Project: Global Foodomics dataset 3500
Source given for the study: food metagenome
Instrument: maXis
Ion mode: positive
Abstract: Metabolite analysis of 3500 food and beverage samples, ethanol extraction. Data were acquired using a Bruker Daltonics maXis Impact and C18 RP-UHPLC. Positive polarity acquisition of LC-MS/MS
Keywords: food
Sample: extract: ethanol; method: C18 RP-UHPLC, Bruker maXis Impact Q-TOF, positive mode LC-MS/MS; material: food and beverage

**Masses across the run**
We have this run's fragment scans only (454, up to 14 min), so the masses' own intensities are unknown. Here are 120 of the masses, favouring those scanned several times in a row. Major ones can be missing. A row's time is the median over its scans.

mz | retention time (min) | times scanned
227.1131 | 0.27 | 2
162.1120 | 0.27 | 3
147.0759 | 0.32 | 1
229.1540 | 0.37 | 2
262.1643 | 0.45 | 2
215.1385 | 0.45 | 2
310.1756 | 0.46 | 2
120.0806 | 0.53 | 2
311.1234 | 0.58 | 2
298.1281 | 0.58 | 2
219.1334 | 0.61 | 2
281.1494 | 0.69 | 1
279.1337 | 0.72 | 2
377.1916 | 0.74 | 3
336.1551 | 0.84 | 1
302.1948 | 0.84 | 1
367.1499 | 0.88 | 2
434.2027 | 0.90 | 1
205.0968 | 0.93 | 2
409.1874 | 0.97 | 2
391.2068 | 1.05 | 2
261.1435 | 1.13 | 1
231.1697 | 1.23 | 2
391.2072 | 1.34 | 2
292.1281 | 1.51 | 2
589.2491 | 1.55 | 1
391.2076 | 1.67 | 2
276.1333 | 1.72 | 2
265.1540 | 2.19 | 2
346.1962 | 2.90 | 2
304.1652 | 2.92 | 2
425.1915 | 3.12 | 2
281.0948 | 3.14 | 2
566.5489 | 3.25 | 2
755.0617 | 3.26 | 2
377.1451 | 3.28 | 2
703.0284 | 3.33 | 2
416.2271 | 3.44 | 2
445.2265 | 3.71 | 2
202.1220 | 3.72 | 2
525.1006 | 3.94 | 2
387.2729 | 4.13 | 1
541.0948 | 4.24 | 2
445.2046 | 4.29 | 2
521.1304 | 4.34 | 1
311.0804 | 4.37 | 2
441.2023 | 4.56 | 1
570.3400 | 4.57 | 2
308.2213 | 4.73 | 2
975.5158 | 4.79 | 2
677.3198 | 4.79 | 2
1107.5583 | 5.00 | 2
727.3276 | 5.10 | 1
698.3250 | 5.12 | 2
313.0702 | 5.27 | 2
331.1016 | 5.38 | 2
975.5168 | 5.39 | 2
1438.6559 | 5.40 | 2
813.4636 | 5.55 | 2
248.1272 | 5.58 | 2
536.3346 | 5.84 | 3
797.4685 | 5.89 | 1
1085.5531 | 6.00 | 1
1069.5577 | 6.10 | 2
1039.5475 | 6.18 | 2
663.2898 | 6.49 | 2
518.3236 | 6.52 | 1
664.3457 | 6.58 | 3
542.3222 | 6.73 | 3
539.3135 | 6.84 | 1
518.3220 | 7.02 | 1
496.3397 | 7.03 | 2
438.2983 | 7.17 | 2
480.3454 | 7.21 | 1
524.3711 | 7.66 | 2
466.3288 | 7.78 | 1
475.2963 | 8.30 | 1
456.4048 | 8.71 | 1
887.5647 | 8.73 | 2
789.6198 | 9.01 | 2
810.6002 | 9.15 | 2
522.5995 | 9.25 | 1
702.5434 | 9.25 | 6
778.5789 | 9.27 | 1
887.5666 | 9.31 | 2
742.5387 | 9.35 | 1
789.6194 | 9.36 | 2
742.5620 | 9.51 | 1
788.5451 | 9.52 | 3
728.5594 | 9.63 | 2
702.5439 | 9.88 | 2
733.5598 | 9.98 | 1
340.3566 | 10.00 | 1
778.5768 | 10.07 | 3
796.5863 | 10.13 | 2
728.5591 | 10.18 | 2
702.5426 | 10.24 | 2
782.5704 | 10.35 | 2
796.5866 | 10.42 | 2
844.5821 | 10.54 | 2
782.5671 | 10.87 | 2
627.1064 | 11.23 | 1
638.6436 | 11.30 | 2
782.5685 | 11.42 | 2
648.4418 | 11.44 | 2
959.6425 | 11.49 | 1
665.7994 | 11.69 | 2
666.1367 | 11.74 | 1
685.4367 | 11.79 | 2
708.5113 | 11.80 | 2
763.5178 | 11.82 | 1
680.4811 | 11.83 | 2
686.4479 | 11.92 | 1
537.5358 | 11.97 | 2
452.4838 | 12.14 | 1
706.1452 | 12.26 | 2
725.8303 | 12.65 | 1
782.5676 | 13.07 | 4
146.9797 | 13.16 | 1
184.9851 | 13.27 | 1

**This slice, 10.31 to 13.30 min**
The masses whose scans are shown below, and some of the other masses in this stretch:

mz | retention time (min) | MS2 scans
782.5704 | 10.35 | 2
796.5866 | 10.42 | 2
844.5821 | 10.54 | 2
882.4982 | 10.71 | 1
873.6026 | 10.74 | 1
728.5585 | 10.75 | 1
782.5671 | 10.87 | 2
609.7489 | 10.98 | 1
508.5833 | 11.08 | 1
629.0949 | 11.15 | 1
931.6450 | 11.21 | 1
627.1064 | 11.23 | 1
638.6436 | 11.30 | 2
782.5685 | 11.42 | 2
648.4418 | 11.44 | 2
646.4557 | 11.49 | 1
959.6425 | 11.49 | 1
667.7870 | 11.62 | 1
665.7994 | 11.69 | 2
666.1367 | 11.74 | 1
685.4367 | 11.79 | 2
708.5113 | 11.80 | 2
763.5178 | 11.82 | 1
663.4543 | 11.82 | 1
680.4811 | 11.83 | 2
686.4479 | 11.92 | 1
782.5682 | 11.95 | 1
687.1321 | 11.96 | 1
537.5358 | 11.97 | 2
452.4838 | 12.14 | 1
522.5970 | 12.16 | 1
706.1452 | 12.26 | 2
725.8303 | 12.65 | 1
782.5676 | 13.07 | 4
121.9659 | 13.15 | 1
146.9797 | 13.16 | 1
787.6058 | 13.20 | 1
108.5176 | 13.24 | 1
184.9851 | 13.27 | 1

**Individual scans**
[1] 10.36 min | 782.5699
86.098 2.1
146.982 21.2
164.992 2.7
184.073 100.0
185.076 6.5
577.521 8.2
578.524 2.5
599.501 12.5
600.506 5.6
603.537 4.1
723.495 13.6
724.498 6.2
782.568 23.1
The ion is C42H82NNaO8P+. Estimated probability 0.97. Likely class: Glycerophospholipids.
Peaks:
146.982: C2H5NaO4P+
603.537: C39H71O4+
723.495: C39H73NaO8P+ loss of C3H9N
782.568: C42H82NNaO8P+ (precursor)

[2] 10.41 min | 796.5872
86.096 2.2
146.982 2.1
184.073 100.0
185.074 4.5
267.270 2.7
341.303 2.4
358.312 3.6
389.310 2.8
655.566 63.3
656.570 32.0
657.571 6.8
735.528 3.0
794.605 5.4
The ion is C45H83NO8P+. Estimated probability 1.00. Likely class: Glycerophospholipids.
Peaks:
184.073: C5H15NO4P+
655.566: C43H75O4+
656.570: C39H79NO4P+

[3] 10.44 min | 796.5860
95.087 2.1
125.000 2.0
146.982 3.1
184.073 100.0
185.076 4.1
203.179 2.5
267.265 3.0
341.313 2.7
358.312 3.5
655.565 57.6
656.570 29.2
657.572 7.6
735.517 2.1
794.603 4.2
The ion is C45H83NO8P+. Estimated probability 1.00. Likely class: Glycerophospholipids.
Peaks:
184.073: C5H15NO4P+
655.565: C43H75O4+
656.570: C39H79NO4P+

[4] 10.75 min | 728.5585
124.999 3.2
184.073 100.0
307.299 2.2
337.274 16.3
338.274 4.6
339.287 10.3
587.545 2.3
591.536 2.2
The ion is C41H79NO7P+. Estimated probability 0.98. Likely class: Glycerophospholipids.
Peaks:
184.073: C5H15NO4P+
337.274: C21H37O3+
339.287: C21H39O3+

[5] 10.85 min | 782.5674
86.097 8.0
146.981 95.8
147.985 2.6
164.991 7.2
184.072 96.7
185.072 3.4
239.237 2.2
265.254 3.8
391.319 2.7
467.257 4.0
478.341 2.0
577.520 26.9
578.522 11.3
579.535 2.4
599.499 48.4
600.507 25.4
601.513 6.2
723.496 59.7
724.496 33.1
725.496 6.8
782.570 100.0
The ion is C42H82NNaO8P+. Estimated probability 0.97. Likely class: Glycerophospholipids.
Peaks:
86.097: C5H12N+
146.981: C2H5NaO4P+
164.991: C2H7NaO5P+
723.496: C39H73NaO8P+ loss of C3H9N
782.570: C42H82NNaO8P+ (precursor)

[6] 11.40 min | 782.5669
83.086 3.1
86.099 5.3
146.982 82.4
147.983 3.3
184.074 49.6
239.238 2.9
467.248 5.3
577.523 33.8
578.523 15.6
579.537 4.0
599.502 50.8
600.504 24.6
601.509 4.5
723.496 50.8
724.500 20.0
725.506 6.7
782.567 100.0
[M+Na]+ of PC 34:1, C42H82NO8P. Estimated probability 0.94.
Peaks:
146.982: C2H5NaO4P+
577.523: C40H67NO+•
723.496: C39H73NaO8P+ loss of C3H9N
782.567: C42H82NNaO8P+ (precursor)

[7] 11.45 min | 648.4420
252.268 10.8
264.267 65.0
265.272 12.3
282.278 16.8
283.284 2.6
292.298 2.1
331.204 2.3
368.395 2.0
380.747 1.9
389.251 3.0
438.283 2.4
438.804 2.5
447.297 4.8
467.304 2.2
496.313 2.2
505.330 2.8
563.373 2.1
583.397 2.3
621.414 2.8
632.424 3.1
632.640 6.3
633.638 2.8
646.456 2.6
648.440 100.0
Ion formula probably C39H63NNaO3S+. A better scan would help confirm this. Estimated probability 0.63.
Peaks:
252.268: C17H34N+
282.278: C18H36NO+
389.251: C24H37O2S+
648.440: C39H63NNaO3S+ (precursor)

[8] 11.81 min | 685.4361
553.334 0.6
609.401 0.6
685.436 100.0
[M+Na]+ of C42H63O4P, probably Tris(2,4-di-tert-butylphenyl)phosphate, CC(C)(C)c1ccc(OP(=O)(Oc2ccc(C(C)(C)C)cc2C(C)(C)C)Oc2ccc(C(C)(C)C)cc2C(C)(C)C)c(C(C)(C)C)c1. Estimated probability 0.75. Likely class: Organic phosphoric acids and derivatives. This ion alone may not settle the call.
Peaks:
609.401: C36H59NaO4P+ loss of C6H4
685.436: C42H63NaO4P+ (precursor)

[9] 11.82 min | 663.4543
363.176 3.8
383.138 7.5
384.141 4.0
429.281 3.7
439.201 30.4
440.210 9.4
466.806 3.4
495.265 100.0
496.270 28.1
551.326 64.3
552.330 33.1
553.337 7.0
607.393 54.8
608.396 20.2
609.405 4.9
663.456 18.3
Comes out with scan 8, and together they fit one molecule, C42H63O4P, as [M+Na]+ there and [M+H]+ here. C42H63O4P, seen as [M+H]+. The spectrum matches Tris(2,4-di-tert-butylphenyl)phosphate, CC(C)(C)c1ccc(OP(=O)(Oc2ccc(C(C)(C)C)cc2C(C)(C)C)Oc2ccc(C(C)(C)C)cc2C(C)(C)C)c(C(C)(C)C)c1 (MSI level 2). Regioisomers cannot be ruled out by MS2. Belongs to Organic acids and derivatives > Organic phosphoric acids and derivatives.
Peaks:
383.138: C22H24O4P+
439.201: C26H32O4P+
495.265: C30H40O4P+
551.326: C34H48O4P+
607.393: C38H56O4P+ loss of C4H8
663.456: C42H64O4P+ (precursor)

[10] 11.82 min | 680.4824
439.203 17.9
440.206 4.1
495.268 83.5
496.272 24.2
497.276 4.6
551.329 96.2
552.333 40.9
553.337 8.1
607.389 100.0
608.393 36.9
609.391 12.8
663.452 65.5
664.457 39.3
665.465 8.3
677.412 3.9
Elutes with scan 8, and the two masses fit one molecule, C42H63O4P, as [M+Na]+ there and [M+NH4]+ here. [M+NH4]+ of C42H63O4P, probably Tris(2,4-di-tert-butylphenyl)phosphate, CC(C)(C)c1ccc(OP(=O)(Oc2ccc(C(C)(C)C)cc2C(C)(C)C)Oc2ccc(C(C)(C)C)cc2C(C)(C)C)c(C(C)(C)C)c1. Estimated probability 0.80. Likely class: Organic phosphoric acids and derivatives.
Chance of each structure for C42H63O4P [M+NH4]+:
Tris(2,4-di-tert-butylphenyl)phosphate, CC(C)(C)c1ccc(OP(=O)(Oc2ccc(C(C)(C)C)cc2C(C)(C)C)Oc2ccc(C(C)(C)C)cc2C(C)(C)C)c(C(C)(C)C)c1 (80%)
other (20%)
Peaks:
439.203: C26H32O4P+
495.268: C30H40O4P+
551.329: C34H48O4P+
607.389: C38H56O4P+ loss of C4H11N
663.452: C42H64O4P+ loss of NH3
664.457: C42H65O4P+•

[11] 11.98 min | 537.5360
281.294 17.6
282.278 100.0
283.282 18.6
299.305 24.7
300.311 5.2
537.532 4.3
[M+H]+ of C34H68N2O2; a weak lead is N-[2-(hexadecanoylamino)ethyl]hexadecanamide, CCCCCCCCCCCCCCCC(=O)NCCNC(=O)CCCCCCCCCCCCCCC or something close to it. Estimated probability 0.68. Likely class: Fatty Acyls.
Peaks:
281.294: C18H37N2+
282.278: C18H36NO+
299.305: C18H39N2O+
537.532: C34H69N2O2+ (precursor)

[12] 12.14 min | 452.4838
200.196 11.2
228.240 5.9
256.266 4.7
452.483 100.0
Ion formula probably C30H62NO+. A better scan would help confirm this.

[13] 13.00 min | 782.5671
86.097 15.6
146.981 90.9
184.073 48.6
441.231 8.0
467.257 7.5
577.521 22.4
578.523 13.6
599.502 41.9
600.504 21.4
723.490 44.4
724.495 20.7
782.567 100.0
[M+Na]+ of PC 34:1, C42H82NO8P. Estimated probability 0.94.
Peaks:
86.097: C5H12N+
146.981: C2H5NaO4P+
723.490: C39H73NaO8P+ loss of C3H9N
782.567: C42H82NNaO8P+ (precursor)

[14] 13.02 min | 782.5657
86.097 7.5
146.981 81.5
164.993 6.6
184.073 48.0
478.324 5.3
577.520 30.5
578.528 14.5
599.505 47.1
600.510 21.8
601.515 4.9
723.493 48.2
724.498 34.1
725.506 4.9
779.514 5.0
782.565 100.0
[M+Na]+ of PC 34:1, C42H82NO8P. Estimated probability 0.93.
Peaks:
86.097: C5H12N+
146.981: C2H5NaO4P+
164.993: C2H7NaO5P+
478.324: C22H50NNaO6P+
577.520: C37H69O4+
599.505: C39H67O4+
723.493: C39H73NaO8P+ loss of C3H9N
725.506: C39H75NaO8P+ loss of C3H7N
782.565: C42H82NNaO8P+ (precursor)

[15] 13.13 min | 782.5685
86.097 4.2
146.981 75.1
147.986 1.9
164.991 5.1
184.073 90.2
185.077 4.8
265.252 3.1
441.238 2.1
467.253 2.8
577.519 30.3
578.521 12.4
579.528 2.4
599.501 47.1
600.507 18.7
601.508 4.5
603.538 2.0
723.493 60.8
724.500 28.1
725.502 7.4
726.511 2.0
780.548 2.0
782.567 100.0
The ion is C42H82NNaO8P+. Estimated probability 1.00. Likely class: Glycerophospholipids.
Peaks:
86.097: C5H12N+
146.981: C2H5NaO4P+
164.991: C2H7NaO5P+
723.493: C39H73NaO8P+ loss of C3H9N
782.567: C42H82NNaO8P+ (precursor)

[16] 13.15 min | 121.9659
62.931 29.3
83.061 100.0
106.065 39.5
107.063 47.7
Likely inorganic or metal-containing ion. A better scan would help confirm this. Estimated probability 0.69.

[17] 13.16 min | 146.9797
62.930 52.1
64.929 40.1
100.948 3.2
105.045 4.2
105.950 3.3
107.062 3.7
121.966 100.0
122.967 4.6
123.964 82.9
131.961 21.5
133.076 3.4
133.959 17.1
Likely inorganic or metal-containing ion. Estimated probability 0.80.

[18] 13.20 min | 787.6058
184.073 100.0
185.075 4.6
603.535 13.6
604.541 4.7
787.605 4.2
Ion formula probably C44H85NO8P+. Estimated probability 0.90. Likely class: Glycerophospholipids. The selected precursor is its M+1 isotope peak.

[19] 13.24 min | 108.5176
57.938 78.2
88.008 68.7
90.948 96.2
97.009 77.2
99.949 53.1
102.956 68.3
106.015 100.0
Likely inorganic or metal-containing ion. A better scan would help confirm this. Estimated probability 0.78.

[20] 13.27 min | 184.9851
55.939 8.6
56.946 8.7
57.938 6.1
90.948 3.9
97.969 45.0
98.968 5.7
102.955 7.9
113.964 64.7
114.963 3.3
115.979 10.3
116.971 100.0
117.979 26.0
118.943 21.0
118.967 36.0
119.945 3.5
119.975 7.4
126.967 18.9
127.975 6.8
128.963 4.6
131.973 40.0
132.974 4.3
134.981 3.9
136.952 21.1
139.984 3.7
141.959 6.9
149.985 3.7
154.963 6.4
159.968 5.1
Likely inorganic or metal-containing ion. A better scan would help confirm this. Estimated probability 0.78.

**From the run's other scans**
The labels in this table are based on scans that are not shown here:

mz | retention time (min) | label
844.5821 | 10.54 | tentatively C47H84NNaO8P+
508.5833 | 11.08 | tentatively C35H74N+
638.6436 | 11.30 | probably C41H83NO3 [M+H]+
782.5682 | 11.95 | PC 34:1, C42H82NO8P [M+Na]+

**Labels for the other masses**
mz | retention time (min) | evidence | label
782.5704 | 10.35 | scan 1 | C42H82NNaO8P+
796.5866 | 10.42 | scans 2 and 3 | C45H83NO8P+
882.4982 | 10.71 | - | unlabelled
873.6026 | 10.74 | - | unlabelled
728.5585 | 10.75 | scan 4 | C41H79NO7P+
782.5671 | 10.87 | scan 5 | C42H82NNaO8P+
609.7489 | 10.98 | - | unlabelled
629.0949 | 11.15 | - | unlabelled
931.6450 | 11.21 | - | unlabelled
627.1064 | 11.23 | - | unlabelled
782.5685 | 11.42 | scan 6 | PC 34:1, C42H82NO8P [M+Na]+
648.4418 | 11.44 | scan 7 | tentatively C39H63NNaO3S+
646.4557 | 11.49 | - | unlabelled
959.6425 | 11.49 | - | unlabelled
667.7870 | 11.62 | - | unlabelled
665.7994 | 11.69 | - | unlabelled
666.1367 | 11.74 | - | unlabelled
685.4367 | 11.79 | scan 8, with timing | probably [M+Na]+ of the molecule that gives 663.4543 (putatively Tris(2,4-di-tert-butylphenyl)phosphate), usually a lab contaminant
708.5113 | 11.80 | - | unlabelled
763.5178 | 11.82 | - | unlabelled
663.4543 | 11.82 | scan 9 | putatively Tris(2,4-di-tert-butylphenyl)phosphate, C42H63O4P [M+H]+, usually a lab contaminant
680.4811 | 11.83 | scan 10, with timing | probably [M+NH4]+ of the molecule that gives 663.4543 (putatively Tris(2,4-di-tert-butylphenyl)phosphate), usually a lab contaminant
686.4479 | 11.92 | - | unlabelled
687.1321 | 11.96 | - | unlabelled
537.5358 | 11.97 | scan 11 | tentatively N-[2-(hexadecanoylamino)ethyl]hexadecanamide or an isomer, C34H68N2O2 [M+H]+, usually a lab contaminant
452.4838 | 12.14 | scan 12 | tentatively C30H62NO+
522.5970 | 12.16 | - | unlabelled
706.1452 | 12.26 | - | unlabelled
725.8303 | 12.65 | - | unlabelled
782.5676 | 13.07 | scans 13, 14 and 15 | PC 34:1, C42H82NO8P [M+Na]+
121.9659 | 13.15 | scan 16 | probably an inorganic or metal-containing ion
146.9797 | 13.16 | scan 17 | probably an inorganic or metal-containing ion
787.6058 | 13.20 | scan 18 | perhaps an isotope peak of C44H85NO8P+
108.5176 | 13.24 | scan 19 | probably an inorganic or metal-containing ion
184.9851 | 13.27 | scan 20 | probably an inorganic or metal-containing ion

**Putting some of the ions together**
- At 11.82 min, 3 masses probably come from one molecule, putatively Tris(2,4-di-tert-butylphenyl)phosphate (C42H63O4P), usually a lab contaminant: 663.4543 [M+H]+, 685.4367 [M+Na]+ and 680.4811 [M+NH4]+.